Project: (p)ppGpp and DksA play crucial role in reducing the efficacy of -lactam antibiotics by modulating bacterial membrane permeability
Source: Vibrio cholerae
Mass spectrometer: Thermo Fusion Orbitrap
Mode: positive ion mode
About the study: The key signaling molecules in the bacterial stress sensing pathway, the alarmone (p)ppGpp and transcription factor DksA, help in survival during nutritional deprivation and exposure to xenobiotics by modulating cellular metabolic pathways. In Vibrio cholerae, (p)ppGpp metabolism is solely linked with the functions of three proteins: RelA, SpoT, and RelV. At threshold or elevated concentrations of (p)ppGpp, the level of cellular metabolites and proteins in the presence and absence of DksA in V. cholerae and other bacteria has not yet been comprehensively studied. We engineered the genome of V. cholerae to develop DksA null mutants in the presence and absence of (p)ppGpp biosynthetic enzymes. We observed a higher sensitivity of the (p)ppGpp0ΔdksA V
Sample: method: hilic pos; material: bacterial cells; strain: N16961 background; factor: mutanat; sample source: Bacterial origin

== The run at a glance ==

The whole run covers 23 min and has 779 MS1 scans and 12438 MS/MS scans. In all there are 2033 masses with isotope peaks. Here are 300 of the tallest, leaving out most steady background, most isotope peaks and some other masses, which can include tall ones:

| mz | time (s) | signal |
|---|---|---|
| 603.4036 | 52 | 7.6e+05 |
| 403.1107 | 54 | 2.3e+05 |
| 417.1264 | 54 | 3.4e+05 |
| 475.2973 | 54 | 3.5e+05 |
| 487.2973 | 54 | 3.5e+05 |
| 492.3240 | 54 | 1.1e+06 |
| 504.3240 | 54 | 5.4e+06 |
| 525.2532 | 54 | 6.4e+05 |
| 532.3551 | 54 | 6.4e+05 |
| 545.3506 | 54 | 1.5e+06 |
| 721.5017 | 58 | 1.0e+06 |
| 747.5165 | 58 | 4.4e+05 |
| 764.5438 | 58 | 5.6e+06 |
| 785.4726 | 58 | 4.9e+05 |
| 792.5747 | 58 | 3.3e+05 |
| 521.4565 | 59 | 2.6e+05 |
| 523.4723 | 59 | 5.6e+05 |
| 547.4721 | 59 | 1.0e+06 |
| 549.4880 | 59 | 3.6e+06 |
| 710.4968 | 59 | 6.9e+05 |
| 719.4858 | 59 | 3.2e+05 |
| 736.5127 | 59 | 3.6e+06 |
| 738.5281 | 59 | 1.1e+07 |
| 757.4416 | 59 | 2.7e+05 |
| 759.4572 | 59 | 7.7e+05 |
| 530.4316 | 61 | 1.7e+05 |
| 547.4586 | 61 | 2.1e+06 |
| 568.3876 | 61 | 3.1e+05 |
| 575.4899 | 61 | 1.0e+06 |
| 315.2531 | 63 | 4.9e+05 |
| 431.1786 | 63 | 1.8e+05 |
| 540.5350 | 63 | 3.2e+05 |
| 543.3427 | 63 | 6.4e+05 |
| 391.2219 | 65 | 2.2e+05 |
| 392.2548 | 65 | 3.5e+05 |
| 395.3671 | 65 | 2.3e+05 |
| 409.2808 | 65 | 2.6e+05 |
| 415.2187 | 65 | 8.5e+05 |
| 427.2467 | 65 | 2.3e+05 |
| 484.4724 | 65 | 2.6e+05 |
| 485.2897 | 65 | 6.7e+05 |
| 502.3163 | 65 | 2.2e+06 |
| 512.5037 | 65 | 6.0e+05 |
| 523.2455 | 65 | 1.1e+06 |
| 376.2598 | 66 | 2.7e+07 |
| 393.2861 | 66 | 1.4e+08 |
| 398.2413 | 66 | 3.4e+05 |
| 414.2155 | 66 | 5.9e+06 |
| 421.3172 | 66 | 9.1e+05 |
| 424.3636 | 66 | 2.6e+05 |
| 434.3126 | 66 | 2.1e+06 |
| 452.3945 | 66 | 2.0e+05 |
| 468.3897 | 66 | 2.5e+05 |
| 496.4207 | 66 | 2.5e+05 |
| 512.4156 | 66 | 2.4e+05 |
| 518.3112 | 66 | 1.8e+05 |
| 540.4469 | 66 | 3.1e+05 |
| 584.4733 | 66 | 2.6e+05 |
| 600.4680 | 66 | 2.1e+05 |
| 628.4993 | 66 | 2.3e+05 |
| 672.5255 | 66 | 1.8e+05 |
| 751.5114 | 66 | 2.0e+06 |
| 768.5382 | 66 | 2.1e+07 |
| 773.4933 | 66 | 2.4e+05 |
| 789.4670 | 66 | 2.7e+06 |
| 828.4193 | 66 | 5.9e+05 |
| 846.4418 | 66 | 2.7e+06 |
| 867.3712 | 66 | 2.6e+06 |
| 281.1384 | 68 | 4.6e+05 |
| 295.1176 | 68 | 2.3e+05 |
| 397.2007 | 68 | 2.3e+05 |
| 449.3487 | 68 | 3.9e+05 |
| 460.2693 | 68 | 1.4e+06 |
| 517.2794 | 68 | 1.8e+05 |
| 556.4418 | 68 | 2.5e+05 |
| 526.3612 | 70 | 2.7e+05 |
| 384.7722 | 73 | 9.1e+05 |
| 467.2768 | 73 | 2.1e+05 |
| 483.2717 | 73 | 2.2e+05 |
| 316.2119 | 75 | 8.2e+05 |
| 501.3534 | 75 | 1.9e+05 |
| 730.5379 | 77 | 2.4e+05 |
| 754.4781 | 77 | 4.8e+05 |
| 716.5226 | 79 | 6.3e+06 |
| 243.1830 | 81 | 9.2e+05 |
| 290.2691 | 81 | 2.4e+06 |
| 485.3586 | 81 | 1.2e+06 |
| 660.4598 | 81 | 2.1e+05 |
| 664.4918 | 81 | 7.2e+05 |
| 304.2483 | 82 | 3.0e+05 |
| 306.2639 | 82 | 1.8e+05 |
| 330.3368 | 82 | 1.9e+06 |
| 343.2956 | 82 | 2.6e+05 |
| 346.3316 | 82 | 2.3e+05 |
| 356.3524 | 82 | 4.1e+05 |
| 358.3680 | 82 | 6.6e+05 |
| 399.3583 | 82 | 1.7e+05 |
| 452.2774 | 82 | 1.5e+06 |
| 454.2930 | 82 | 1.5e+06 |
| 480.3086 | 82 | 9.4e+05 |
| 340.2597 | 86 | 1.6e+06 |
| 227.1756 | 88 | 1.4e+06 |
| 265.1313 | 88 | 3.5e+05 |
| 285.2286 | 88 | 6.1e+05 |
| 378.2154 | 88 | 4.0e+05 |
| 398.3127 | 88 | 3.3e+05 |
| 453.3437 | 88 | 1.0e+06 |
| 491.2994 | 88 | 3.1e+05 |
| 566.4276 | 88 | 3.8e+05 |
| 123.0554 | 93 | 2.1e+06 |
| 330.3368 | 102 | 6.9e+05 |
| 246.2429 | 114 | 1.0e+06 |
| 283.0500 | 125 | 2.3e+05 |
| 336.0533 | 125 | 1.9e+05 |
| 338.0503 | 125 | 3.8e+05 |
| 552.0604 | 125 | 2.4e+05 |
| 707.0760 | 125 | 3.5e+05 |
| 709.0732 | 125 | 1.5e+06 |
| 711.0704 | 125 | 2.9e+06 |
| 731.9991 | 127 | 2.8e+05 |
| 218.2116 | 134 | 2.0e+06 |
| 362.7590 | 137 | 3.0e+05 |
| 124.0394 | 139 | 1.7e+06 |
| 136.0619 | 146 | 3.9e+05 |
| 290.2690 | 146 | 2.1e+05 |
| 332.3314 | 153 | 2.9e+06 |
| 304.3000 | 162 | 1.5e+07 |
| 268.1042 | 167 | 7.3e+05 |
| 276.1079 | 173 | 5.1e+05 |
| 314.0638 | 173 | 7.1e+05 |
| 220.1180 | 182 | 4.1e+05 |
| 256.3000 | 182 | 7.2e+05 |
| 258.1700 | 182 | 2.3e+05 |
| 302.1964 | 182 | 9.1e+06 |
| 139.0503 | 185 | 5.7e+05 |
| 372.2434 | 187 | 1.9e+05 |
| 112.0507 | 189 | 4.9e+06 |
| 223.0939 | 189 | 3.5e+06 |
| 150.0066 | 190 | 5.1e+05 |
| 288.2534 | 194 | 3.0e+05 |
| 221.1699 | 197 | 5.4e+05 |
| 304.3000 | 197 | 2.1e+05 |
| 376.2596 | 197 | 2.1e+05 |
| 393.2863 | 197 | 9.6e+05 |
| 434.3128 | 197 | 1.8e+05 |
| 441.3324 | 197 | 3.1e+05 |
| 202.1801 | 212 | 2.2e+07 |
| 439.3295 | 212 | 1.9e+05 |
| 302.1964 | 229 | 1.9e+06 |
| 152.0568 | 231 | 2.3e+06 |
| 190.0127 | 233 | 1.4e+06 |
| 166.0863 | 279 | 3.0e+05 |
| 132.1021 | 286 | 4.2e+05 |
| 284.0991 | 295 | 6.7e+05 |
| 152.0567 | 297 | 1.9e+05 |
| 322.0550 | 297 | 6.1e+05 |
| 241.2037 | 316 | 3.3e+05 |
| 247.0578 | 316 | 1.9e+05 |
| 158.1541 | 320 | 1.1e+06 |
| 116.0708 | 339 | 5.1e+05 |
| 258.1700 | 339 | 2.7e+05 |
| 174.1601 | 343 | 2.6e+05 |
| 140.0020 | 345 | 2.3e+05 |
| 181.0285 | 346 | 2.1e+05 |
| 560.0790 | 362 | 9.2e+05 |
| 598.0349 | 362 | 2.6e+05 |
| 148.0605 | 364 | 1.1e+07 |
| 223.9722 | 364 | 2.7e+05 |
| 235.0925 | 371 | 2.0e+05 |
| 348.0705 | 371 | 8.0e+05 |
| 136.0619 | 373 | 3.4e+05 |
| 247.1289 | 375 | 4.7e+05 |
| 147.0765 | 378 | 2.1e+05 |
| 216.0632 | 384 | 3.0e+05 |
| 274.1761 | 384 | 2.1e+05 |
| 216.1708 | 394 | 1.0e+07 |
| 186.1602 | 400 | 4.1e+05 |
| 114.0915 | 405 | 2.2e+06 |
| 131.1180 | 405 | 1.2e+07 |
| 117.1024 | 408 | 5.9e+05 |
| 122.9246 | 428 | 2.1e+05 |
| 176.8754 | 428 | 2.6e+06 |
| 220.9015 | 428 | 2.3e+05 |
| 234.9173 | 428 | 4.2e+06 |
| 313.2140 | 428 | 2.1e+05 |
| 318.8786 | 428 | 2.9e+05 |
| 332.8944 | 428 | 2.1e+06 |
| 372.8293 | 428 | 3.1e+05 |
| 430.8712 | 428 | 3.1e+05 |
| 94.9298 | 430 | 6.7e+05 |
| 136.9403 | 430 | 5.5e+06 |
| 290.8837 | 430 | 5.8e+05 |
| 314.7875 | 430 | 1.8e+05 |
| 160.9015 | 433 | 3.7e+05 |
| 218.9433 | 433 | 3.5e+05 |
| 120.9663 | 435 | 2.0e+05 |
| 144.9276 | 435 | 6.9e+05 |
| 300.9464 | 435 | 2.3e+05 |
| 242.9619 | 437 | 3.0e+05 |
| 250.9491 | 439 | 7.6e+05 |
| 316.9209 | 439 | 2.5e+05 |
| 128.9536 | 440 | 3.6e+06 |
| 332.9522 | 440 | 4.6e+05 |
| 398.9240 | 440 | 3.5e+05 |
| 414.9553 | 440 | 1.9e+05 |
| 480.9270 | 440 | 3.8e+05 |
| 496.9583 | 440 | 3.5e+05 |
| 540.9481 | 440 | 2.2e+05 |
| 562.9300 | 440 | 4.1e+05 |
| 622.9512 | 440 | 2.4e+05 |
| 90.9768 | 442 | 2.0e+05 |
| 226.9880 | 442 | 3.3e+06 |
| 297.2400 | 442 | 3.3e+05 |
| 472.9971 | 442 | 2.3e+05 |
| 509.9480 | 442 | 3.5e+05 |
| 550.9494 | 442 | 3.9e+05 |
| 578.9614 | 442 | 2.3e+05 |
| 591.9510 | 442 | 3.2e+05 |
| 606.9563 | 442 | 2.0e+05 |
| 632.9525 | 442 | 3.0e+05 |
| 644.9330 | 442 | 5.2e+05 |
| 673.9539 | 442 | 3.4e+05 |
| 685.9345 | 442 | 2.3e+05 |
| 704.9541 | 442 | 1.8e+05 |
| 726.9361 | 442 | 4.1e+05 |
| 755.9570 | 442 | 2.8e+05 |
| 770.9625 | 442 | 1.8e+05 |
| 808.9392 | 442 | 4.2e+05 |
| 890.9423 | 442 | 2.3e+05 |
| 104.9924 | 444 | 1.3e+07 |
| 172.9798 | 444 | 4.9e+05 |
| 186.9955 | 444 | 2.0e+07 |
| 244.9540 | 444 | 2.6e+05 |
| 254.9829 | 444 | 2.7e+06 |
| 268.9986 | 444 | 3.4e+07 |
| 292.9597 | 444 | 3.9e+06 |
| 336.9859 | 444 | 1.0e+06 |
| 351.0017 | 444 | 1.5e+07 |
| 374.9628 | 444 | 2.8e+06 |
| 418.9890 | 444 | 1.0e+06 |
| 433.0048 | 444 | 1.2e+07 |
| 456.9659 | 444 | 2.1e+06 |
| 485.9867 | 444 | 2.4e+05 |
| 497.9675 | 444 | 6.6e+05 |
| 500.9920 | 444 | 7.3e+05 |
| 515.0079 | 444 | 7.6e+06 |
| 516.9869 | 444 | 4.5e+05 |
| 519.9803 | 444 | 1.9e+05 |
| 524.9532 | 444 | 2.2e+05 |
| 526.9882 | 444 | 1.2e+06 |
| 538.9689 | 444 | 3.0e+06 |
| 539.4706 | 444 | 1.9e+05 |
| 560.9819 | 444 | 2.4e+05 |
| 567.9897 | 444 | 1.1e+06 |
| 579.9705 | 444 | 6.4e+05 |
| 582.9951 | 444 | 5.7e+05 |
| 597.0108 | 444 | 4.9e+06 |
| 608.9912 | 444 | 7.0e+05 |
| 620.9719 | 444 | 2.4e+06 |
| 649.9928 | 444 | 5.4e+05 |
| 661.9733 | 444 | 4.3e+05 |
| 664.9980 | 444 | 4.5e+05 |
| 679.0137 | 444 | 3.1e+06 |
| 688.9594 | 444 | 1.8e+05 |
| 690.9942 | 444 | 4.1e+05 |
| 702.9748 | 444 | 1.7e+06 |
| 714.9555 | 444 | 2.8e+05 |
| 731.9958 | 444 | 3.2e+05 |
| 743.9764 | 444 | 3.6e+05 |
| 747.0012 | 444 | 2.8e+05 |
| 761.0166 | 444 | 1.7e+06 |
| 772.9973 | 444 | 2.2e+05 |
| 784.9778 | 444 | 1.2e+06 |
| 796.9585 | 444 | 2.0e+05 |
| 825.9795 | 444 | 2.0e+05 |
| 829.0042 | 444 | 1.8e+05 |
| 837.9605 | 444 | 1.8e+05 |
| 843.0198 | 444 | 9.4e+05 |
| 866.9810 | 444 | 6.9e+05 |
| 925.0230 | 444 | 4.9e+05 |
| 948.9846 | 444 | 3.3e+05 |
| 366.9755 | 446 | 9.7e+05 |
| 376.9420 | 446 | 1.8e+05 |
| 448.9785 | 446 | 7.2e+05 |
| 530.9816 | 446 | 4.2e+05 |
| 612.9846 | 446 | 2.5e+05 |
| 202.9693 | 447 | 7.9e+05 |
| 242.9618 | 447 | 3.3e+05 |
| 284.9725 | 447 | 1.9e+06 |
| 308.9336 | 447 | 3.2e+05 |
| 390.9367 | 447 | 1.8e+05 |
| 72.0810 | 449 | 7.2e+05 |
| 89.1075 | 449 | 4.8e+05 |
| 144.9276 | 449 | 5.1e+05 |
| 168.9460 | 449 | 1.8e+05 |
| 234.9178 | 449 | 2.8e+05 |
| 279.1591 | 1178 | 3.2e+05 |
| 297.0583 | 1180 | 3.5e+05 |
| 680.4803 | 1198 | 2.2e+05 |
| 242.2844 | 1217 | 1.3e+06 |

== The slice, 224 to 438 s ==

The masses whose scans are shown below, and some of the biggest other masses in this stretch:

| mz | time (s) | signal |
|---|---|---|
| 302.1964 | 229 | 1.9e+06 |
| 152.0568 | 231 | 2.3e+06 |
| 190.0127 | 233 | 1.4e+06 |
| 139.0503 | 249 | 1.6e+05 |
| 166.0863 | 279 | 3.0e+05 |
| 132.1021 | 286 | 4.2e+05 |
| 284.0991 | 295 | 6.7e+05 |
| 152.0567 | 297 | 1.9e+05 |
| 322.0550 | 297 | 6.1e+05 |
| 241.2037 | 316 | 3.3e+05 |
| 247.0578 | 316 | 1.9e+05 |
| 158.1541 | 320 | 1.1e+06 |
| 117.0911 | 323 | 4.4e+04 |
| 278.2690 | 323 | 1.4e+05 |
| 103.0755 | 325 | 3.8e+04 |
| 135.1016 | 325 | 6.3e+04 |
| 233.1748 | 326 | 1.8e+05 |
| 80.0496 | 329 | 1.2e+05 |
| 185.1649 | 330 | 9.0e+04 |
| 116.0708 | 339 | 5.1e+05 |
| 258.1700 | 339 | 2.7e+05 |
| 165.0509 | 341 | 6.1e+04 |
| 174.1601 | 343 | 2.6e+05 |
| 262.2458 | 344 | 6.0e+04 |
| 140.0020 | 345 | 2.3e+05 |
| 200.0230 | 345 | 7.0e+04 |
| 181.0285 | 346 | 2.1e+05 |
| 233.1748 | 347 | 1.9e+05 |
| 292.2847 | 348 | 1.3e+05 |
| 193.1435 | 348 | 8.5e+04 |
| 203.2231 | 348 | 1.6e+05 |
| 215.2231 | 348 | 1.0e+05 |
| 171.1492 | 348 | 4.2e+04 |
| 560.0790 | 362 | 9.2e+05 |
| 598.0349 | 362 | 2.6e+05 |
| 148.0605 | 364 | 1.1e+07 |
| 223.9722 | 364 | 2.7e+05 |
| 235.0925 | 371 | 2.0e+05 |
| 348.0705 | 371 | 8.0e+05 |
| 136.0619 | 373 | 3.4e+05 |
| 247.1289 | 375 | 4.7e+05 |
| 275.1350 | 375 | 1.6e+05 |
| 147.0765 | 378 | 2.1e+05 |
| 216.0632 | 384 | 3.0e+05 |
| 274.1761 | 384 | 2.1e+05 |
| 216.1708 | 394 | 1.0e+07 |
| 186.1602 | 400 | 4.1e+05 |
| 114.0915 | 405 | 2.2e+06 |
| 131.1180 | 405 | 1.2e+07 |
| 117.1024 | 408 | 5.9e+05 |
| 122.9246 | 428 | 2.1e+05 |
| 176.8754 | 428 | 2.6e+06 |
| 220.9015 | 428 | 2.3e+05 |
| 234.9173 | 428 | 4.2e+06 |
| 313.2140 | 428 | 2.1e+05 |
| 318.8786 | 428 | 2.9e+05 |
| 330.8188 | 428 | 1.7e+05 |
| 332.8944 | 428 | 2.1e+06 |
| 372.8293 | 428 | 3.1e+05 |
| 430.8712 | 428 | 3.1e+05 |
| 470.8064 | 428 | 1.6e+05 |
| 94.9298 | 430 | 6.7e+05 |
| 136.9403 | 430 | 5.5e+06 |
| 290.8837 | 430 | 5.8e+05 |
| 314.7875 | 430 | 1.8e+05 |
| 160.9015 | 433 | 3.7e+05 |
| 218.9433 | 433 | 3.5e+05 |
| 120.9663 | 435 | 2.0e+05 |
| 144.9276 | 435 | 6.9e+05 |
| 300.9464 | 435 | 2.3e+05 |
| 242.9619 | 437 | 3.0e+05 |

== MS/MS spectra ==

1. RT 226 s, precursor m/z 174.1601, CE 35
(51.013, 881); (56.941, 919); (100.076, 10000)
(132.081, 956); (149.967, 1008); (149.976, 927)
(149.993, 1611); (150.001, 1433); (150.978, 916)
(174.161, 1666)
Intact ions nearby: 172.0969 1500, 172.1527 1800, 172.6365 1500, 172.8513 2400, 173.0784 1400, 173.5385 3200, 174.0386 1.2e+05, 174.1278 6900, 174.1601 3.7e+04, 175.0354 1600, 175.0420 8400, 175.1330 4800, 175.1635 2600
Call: Likely formula C8H19N3O ([M+H]+, ion C8H20N3O+). Class: Carboxylic acids and derivatives. The spectrum may be mixed.
Assigned peaks: 100.076 = C5H10NO+ | 174.161 = C8H20N3O+ precursor
Ranked candidates for C8H19N3O [M+H]+: N-[3-(3-aminopropylamino)propyl]acetamide, CC(=O)NCCCNCCCN: 17% | not listed: 83%

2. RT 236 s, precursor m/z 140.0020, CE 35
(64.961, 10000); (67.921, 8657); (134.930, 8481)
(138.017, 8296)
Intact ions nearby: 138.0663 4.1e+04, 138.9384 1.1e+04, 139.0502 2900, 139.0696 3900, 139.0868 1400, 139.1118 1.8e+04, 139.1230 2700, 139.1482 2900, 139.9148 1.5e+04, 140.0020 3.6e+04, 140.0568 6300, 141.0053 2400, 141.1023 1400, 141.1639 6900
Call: Reads as inorganic or metal-containing ion.

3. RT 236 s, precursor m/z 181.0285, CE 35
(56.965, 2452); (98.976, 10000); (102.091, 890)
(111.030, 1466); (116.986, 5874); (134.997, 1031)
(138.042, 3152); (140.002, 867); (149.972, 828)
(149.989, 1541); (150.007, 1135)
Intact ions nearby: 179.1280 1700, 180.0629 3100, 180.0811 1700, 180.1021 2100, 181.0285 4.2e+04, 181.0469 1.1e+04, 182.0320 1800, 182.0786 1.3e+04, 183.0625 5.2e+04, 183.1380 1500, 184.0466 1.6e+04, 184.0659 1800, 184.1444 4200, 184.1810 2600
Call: Reads as inorganic or metal-containing ion.

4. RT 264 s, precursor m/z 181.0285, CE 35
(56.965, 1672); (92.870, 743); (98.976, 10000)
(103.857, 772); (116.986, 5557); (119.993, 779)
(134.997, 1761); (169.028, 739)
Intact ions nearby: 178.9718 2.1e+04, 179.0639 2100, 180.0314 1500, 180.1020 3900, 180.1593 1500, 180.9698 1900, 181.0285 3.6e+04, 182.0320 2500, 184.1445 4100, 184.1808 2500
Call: Reads as inorganic or metal-containing ion.

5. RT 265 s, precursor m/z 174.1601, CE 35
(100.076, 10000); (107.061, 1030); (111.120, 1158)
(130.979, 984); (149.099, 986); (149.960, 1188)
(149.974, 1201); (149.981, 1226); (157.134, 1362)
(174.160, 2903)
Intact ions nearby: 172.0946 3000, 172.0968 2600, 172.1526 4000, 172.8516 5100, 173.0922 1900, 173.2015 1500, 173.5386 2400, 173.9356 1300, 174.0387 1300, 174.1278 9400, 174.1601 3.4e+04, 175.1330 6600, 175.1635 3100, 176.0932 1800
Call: Likely formula C8H19N3O ([M+H]+, ion C8H20N3O+). This scan alone may not settle the call.
Assigned peaks: 100.076 = C5H10NO+ | 157.134 = C8H17N2O+ | 174.160 = C8H20N3O+ precursor

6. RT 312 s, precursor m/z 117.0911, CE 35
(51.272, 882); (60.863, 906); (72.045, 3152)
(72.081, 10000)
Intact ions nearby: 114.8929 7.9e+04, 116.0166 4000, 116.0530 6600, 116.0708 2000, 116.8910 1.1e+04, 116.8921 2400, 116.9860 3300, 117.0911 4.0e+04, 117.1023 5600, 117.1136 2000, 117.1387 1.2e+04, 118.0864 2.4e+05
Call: Best ion formula, uncertain: C6H13O2+. May be an in-source fragment. Much of the strong signal is not assigned to this ion.

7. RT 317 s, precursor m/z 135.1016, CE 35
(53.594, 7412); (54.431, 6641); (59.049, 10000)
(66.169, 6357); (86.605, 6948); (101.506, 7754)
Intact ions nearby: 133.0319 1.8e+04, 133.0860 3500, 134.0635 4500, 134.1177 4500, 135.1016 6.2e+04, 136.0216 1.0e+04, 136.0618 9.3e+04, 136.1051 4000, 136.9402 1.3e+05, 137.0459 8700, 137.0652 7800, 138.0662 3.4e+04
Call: Ion formula C6H15O3+; adduct and structure open. This scan alone may not settle the call. Much of the strong signal is not assigned to this ion.

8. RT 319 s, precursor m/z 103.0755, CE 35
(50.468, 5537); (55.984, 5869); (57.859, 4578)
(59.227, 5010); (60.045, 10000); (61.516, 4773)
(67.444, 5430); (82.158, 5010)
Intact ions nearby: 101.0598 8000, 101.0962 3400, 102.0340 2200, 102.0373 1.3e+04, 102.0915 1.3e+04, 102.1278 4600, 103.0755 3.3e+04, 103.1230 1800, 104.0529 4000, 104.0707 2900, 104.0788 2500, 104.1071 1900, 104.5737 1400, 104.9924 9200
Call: Ion formula C5H11O2+; adduct and structure open. This scan alone may not settle the call. Much of the strong signal is not assigned to this ion.

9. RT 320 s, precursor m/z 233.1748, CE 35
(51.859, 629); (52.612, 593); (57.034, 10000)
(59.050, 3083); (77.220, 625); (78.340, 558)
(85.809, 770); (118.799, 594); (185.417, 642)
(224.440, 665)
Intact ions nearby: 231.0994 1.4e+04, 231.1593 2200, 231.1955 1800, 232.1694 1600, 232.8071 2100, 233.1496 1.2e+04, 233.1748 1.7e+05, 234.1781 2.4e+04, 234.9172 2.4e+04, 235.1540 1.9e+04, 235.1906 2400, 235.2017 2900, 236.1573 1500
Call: Ion formula C12H25O4+; adduct and structure open.
Assigned peaks: 57.034 = C3H5O+ | 59.050 = C3H7O+

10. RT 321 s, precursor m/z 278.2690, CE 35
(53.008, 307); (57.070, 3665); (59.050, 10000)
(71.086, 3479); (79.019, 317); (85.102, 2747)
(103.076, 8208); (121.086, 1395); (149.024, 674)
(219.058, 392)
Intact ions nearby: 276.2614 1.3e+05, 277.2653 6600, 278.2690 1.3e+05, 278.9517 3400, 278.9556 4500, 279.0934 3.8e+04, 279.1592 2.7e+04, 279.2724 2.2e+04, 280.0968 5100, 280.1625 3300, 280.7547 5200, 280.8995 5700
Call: Tentatively 1-[2-(2-methoxyethoxy)ethoxy]decane, CCCCCCCCCCOCCOCCOC or a related isomer (C15H32O3, [M+NH4]+). Class: Organooxygen compounds.
Assigned peaks: 57.070 = C4H9+ | 59.050 = C3H7O+ | 71.086 = C5H11+ | 85.102 = C6H13+ | 103.076 = C5H11O2+ | 121.086 = C5H13O3+

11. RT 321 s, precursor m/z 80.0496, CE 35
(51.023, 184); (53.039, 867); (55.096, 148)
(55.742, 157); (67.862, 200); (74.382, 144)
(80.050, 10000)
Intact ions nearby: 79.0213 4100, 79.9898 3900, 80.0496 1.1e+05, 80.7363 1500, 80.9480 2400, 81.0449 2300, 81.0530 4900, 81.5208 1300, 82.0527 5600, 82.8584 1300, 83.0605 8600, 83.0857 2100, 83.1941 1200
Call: Ion formula C5H6N+; adduct and structure open.
Assigned peaks: 51.023 = C4H3+ | 53.039 = C4H5+ | 80.050 = C5H6N+ precursor

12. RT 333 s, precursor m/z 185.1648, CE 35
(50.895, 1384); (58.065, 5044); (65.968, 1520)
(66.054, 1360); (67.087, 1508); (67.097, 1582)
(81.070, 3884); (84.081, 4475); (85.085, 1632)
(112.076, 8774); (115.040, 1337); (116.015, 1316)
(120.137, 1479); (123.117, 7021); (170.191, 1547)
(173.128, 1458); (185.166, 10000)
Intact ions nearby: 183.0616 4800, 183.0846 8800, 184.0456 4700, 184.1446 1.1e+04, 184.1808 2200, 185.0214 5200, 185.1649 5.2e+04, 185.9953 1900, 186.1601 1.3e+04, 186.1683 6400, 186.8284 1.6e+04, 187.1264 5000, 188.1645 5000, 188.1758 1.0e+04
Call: Best ion formula, uncertain: C10H21N2O+.
Assigned peaks: 58.065 = C3H8N+ | 81.070 = C6H9+ | 84.081 = C5H10N+ | 112.076 = C6H10NO+ | 123.117 = C9H15+ | 185.166 = C10H21N2O+ precursor

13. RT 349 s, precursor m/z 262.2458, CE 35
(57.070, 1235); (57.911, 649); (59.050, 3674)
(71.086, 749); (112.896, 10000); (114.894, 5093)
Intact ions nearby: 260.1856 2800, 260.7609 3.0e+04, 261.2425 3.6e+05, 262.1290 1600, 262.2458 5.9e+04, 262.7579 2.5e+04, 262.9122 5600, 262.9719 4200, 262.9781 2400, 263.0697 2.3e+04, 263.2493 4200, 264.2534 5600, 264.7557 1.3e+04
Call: Ion formula C15H33O3+; adduct and structure open. What was isolated is the M+1 isotope of that ion.

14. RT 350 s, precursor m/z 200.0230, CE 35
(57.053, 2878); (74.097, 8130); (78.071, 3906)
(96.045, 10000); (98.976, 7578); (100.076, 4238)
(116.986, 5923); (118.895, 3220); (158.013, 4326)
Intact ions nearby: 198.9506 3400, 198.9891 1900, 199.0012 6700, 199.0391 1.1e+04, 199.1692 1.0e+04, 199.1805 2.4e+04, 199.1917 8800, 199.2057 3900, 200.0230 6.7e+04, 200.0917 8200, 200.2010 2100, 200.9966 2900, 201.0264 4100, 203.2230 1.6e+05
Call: Reads as inorganic or metal-containing ion. This scan alone may not settle the call.

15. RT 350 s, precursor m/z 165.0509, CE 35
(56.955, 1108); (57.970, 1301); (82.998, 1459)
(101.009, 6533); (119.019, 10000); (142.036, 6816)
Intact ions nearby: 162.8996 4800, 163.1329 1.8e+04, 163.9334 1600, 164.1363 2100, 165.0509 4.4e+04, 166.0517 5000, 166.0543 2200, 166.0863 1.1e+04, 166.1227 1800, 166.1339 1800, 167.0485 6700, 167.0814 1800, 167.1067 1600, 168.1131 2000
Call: Likely magnesium adduct ion: MgC6H9N2O2+.

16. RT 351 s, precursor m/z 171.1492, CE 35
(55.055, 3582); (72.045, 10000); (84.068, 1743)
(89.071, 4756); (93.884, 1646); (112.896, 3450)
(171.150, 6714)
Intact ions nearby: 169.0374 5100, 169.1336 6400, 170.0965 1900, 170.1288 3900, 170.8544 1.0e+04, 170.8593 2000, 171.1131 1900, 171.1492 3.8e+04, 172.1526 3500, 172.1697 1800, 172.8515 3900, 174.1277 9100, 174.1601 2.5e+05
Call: Likely formula C9H18N2O ([M+H]+, ion C9H19N2O+).
Assigned peaks: 55.055 = C4H7+ | 72.045 = C3H6NO+ | 89.071 = C3H9N2O+ | 171.150 = C9H19N2O+ precursor
Ranked candidates for C9H18N2O [M+H]+: 3-Cyclohexyl-1,1-dimethylurea, CN(C)C(=O)NC1CCCCC1: 19% | not listed: 81%

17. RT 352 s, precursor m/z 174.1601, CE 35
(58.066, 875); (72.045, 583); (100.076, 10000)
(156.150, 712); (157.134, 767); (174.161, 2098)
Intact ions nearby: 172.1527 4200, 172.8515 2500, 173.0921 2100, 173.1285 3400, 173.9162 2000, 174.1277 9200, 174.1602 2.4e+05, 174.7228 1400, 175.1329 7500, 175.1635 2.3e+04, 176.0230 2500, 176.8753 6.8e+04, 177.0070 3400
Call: Ion formula C8H20N3O+; adduct and structure open. Class: Carboxylic acids and derivatives.
Assigned peaks: 58.066 = C3H8N+ | 72.045 = C3H6NO+ | 100.076 = C5H10NO+ | 156.150 = C8H18N3+ | 157.134 = C8H17N2O+ | 174.161 = C8H20N3O+ precursor

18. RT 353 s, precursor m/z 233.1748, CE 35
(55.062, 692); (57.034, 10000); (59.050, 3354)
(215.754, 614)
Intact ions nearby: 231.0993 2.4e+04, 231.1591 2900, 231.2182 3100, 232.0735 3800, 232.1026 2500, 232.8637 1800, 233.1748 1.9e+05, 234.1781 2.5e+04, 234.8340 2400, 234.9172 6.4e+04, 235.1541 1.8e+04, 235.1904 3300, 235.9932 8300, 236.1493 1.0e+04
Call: Ion formula C12H25O4+; adduct and structure open.
Assigned peaks: 57.034 = C3H5O+ | 59.050 = C3H7O+
Ranked candidates: Tetrapropylene glycol, CC(O)COC(C)COC(C)COC(C)CO as [M+H-H2O]+: 6% | 3-[3-(3-prop-2-enoxypropoxy)propoxy]propan-1-ol, C=CCOCCCOCCCOCCCO as [M+H]+: 5% | CC=COC(C)COCC(C)OCC(C)O as [M+H]+ (in silico): 4% | not listed: 85%

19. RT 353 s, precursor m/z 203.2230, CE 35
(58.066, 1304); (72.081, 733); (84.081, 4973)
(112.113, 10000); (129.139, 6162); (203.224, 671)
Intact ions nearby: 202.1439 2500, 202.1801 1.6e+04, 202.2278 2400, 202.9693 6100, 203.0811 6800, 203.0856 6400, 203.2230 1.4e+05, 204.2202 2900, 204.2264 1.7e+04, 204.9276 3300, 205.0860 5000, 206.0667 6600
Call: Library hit: Spermine; C10H26N4; [M+H]+; NCCCNCCCCNCCCN. Compound class: Organonitrogen compounds.
Assigned peaks: 58.066 = C3H8N+ | 72.081 = C4H10N+ | 84.081 = C5H10N+ | 129.139 = C7H17N2+ (piece *CCCCNCCCN) | 203.224 = C10H27N4+ precursor

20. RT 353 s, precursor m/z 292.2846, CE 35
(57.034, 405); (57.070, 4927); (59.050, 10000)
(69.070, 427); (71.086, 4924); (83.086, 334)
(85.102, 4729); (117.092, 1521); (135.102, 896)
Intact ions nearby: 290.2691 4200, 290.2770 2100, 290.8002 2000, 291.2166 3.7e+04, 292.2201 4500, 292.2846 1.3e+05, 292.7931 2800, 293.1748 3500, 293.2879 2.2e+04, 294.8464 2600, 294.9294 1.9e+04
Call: Likely formula C16H34O3 ([M+NH4]+, ion C16H38NO3+).
Assigned peaks: 57.034 = C3H5O+ | 57.070 = C4H9+ | 59.050 = C3H7O+ | 69.070 = C5H9+ | 71.086 = C5H11+ | 85.102 = C6H13+ | 117.092 = C6H13O2+ | 135.102 = C6H15O3+

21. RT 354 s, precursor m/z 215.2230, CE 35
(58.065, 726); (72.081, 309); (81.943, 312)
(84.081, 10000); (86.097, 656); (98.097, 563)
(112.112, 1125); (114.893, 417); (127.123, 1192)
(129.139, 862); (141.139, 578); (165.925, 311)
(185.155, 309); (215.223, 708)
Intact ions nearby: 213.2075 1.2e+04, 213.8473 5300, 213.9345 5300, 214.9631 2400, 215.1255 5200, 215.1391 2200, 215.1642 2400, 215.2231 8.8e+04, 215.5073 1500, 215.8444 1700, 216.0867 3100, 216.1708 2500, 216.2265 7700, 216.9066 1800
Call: Likely formula C11H26N4 ([M+H]+, ion C11H27N4+). Class: Organonitrogen compounds.
Assigned peaks: 58.065 = C3H8N+ | 84.081 = C5H10N+ | 86.097 = C5H12N+ | 98.097 = C6H12N+ | 112.112 = C7H14N+ | 127.123 = C7H15N2+ | 129.139 = C7H17N2+ | 141.139 = C8H17N2+ | 215.223 = C11H27N4+ precursor
Ranked candidates for C11H26N4 [M+H]+: C=NCCCNCCCCNCCCN: 23% | 1,4,8,12-tetrazacyclopentadecane, C1CNCCCNCCNCCCNC1: 6% | 1,4,7,11-tetrazacyclopentadecane, C1CCNCCNCCNCCCNC1: 4% | not listed: 67%

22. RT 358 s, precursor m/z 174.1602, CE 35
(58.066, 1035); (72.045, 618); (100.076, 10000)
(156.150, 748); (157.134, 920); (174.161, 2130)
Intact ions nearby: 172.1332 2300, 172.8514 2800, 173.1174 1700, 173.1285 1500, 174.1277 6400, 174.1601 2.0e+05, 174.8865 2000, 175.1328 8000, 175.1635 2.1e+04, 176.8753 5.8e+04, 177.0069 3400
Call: Ion formula C8H20N3O+; adduct and structure open. Class: Carboxylic acids and derivatives.
Assigned peaks: 58.066 = C3H8N+ | 72.045 = C3H6NO+ | 100.076 = C5H10NO+ | 156.150 = C8H18N3+ | 157.134 = C8H17N2O+ | 174.161 = C8H20N3O+ precursor

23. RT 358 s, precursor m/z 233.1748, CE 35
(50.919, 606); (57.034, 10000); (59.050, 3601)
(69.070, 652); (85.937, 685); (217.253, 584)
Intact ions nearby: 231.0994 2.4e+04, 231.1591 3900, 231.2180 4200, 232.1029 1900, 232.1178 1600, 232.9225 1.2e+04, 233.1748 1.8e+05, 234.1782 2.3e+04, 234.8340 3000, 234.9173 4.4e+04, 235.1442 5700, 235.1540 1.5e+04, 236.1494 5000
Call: Ion formula C12H25O4+; adduct and structure open.
Assigned peaks: 57.034 = C3H5O+ | 59.050 = C3H7O+ | 69.070 = C5H9+

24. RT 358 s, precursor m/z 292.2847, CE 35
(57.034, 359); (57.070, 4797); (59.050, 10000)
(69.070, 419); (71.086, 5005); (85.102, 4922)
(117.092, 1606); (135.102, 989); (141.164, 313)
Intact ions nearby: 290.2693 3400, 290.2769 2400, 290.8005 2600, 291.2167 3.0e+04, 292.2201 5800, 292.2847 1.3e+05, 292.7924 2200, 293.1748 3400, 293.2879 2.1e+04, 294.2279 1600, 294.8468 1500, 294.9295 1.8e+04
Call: Likely formula C16H34O3 ([M+NH4]+, ion C16H38NO3+).
Assigned peaks: 57.070 = C4H9+ | 59.050 = C3H7O+ | 69.070 = C5H9+ | 71.086 = C5H11+ | 85.102 = C6H13+ | 117.092 = C6H13O2+ | 135.102 = C6H15O3+

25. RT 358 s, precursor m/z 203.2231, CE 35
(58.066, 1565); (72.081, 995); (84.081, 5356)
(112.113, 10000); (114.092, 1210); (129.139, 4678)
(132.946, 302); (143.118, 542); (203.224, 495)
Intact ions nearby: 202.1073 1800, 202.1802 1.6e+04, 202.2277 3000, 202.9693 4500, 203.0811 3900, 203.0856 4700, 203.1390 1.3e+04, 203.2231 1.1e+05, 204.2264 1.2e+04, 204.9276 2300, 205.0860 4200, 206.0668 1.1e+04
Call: Level 2: Spermine | C10H26N4 | [M+H]+ | C(CCCNCCCN)NCCCN. (Organonitrogen compounds).
Assigned peaks: 58.066 = C3H8N+ | 72.081 = C4H10N+ | 84.081 = C5H10N+ | 129.139 = C7H17N2+ (piece *CCCCNCCCN) | 203.224 = C10H27N4+ precursor

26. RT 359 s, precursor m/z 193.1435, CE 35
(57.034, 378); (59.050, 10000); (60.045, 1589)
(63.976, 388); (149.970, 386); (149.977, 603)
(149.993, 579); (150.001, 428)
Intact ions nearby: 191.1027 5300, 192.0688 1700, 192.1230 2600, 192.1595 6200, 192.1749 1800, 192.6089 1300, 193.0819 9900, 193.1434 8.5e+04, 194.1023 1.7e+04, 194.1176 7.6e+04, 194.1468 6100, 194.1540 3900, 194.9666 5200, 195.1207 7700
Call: Likely formula C9H20O4 ([M+H]+, ion C9H21O4+). Class: Organooxygen compounds.
Assigned peaks: 59.050 = C3H7O+
Ranked candidates for C9H20O4 [M+H]+: 2-[2-(2-hydroxypropoxy)propoxy]propan-1-ol, CC(O)COC(C)COC(C)CO: 15% | 3-[3-(3-hydroxypropoxy)propoxy]propan-1-ol, OCCCOCCCOCCCO: 7% | 1-[2-(2-hydroxypropoxy)propoxy]propan-2-ol, CC(O)COCC(C)OCC(C)O: 4% | not listed: 74%

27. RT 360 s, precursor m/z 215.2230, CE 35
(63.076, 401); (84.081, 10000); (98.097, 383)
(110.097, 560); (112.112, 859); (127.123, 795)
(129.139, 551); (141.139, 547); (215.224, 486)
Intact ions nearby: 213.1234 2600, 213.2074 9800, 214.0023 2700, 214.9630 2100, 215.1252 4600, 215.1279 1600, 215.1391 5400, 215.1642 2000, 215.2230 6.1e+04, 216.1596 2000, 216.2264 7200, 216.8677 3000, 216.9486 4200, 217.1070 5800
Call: Likely formula C11H26N4 ([M+H]+, ion C11H27N4+). Class: Organonitrogen compounds.
Assigned peaks: 84.081 = C5H10N+ | 110.097 = C7H12N+ | 112.112 = C7H14N+ | 127.123 = C7H15N2+ | 129.139 = C7H17N2+ | 141.139 = C8H17N2+ | 215.224 = C11H27N4+ precursor
Ranked candidates for C11H26N4 [M+H]+: C=NCCCNCCCCNCCCN: 23% | 1,4,8,12-tetrazacyclopentadecane, C1CNCCCNCCNCCCNC1: 6% | 1,4,7,11-tetrazacyclopentadecane, C1CCNCCNCCNCCCNC1: 4% | not listed: 67%

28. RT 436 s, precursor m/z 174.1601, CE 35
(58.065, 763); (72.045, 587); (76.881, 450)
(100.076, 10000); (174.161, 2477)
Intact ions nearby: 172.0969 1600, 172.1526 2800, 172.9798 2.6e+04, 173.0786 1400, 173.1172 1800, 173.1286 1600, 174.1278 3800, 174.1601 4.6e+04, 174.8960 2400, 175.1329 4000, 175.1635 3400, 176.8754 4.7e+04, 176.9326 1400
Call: Likely formula C8H19N3O ([M+H]+, ion C8H20N3O+). Class: Carboxylic acids and derivatives.
Assigned peaks: 58.065 = C3H8N+ | 72.045 = C3H6NO+ | 100.076 = C5H10NO+ | 174.161 = C8H20N3O+ precursor
Ranked candidates for C8H19N3O [M+H]+: N-[3-(3-aminopropylamino)propyl]acetamide, CC(=O)NCCCNCCCN: 28% | not listed: 72%

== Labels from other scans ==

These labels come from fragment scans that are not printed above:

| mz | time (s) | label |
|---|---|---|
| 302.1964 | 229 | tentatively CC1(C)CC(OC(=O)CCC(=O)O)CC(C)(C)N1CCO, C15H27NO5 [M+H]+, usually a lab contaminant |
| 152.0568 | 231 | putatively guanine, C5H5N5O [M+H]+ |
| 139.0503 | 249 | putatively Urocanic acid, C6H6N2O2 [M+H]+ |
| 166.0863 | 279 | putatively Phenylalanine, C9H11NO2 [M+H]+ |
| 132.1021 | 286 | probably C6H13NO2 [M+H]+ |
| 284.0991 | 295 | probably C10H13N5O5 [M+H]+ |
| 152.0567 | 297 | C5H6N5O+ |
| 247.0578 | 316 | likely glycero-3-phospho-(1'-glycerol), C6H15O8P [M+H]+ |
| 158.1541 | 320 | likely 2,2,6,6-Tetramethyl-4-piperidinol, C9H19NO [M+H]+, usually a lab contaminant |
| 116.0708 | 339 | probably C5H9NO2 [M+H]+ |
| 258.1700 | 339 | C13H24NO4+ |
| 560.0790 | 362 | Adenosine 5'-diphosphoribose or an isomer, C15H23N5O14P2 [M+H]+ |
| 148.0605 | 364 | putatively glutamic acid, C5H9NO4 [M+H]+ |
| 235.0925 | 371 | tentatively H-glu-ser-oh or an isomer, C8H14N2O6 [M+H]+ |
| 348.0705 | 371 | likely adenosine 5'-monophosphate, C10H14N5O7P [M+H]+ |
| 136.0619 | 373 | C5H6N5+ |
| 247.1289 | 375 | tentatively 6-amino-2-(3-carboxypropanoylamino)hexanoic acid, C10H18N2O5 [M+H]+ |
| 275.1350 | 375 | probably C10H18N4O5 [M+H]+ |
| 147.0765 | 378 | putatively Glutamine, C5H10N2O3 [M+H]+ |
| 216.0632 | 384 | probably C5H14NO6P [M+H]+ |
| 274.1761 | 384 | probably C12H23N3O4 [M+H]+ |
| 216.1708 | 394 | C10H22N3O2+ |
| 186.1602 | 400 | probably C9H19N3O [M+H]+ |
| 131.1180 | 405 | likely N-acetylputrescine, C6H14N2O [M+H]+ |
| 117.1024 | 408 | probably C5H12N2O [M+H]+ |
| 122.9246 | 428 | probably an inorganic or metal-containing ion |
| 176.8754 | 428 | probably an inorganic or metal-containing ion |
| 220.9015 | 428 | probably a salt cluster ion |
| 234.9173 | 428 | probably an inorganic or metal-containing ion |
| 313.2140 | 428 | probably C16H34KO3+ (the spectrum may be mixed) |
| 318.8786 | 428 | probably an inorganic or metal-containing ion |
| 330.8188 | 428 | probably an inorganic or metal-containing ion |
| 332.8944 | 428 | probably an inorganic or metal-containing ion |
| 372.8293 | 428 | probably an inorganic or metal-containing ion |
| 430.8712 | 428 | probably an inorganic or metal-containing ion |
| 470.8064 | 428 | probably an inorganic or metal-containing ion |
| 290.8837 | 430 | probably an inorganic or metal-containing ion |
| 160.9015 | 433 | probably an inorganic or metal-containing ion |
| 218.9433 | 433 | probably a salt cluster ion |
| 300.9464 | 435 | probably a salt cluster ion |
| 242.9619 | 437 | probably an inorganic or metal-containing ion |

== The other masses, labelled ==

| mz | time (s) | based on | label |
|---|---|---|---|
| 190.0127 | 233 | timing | probably [M+K]+ of the molecule that gives 152.0568 (putatively guanine) |
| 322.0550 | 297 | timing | probably [M+K]+ of the molecule that gives 284.0991 (C10H13N5O5) |
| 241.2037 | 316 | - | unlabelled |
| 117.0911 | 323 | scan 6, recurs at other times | tentatively C6H13O2+ (the spectrum may be mixed) (perhaps background, or a peak's tail) |
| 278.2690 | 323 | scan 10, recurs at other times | tentatively 1-[2-(2-methoxyethoxy)ethoxy]decane or an isomer, C15H32O3 [M+NH4]+, usually a lab contaminant (perhaps background, or a peak's tail) |
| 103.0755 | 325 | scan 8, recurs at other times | probably C5H11O2+ (the spectrum may be mixed) (perhaps background, or a peak's tail) |
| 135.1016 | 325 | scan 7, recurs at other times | probably C6H15O3+ (the spectrum may be mixed) (perhaps background, or a peak's tail) |
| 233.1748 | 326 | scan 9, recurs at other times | C12H25O4+ (perhaps background, or a peak's tail) |
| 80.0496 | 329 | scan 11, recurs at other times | C5H6N+ (perhaps background, or a peak's tail) |
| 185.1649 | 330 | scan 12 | tentatively C10H21N2O+ |
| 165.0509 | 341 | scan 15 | probably a magnesium adduct ion |
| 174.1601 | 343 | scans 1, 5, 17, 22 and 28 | probably C8H19N3O [M+H]+ (the spectrum may be mixed) |
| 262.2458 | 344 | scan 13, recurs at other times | perhaps an isotope peak of C15H33O3+ (perhaps background, or a peak's tail) |
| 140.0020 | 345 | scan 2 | probably an inorganic or metal-containing ion |
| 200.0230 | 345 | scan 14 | probably an inorganic or metal-containing ion |
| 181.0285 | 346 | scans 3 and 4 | probably an inorganic or metal-containing ion |
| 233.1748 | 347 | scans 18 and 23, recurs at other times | C12H25O4+ (perhaps background, or a peak's tail) |
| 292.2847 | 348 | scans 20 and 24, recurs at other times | probably C16H34O3 [M+NH4]+ (perhaps background, or a peak's tail) |
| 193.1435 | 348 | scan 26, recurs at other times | probably C9H20O4 [M+H]+ (perhaps background, or a peak's tail) |
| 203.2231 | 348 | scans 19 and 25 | putatively Spermine, C10H26N4 [M+H]+ |
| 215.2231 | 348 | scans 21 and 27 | probably C11H26N4 [M+H]+ |
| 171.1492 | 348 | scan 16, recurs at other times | probably C9H18N2O [M+H]+ (perhaps background, or a peak's tail) |
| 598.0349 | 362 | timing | probably [M+K]+ of the molecule that gives 560.0790 (Adenosine 5'-diphosphoribose or an isomer) |
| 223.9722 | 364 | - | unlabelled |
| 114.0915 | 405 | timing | probably [M+H-NH3]+ of the molecule that gives 131.1180 (likely N-acetylputrescine) |
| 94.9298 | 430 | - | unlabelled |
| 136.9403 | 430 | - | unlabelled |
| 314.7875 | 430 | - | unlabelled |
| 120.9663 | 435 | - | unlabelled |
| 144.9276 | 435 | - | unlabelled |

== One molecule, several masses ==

- At 231 s, 2 masses probably come from one molecule, putatively guanine (C5H5N5O): 152.0568 [M+H]+ and 190.0127 [M+K]+.
- At 295 s, 2 masses probably come from one molecule, C10H13N5O5: 284.0991 [M+H]+ and 322.0550 [M+K]+.
- At 362 s, 2 masses probably come from one molecule, Adenosine 5'-diphosphoribose or an isomer (C15H23N5O14P2): 560.0790 [M+H]+ and 598.0349 [M+K]+.
- At 405 s, 2 masses probably come from one molecule, likely N-acetylputrescine (C6H14N2O): 131.1180 [M+H]+ and 114.0915 [M+H-NH3]+.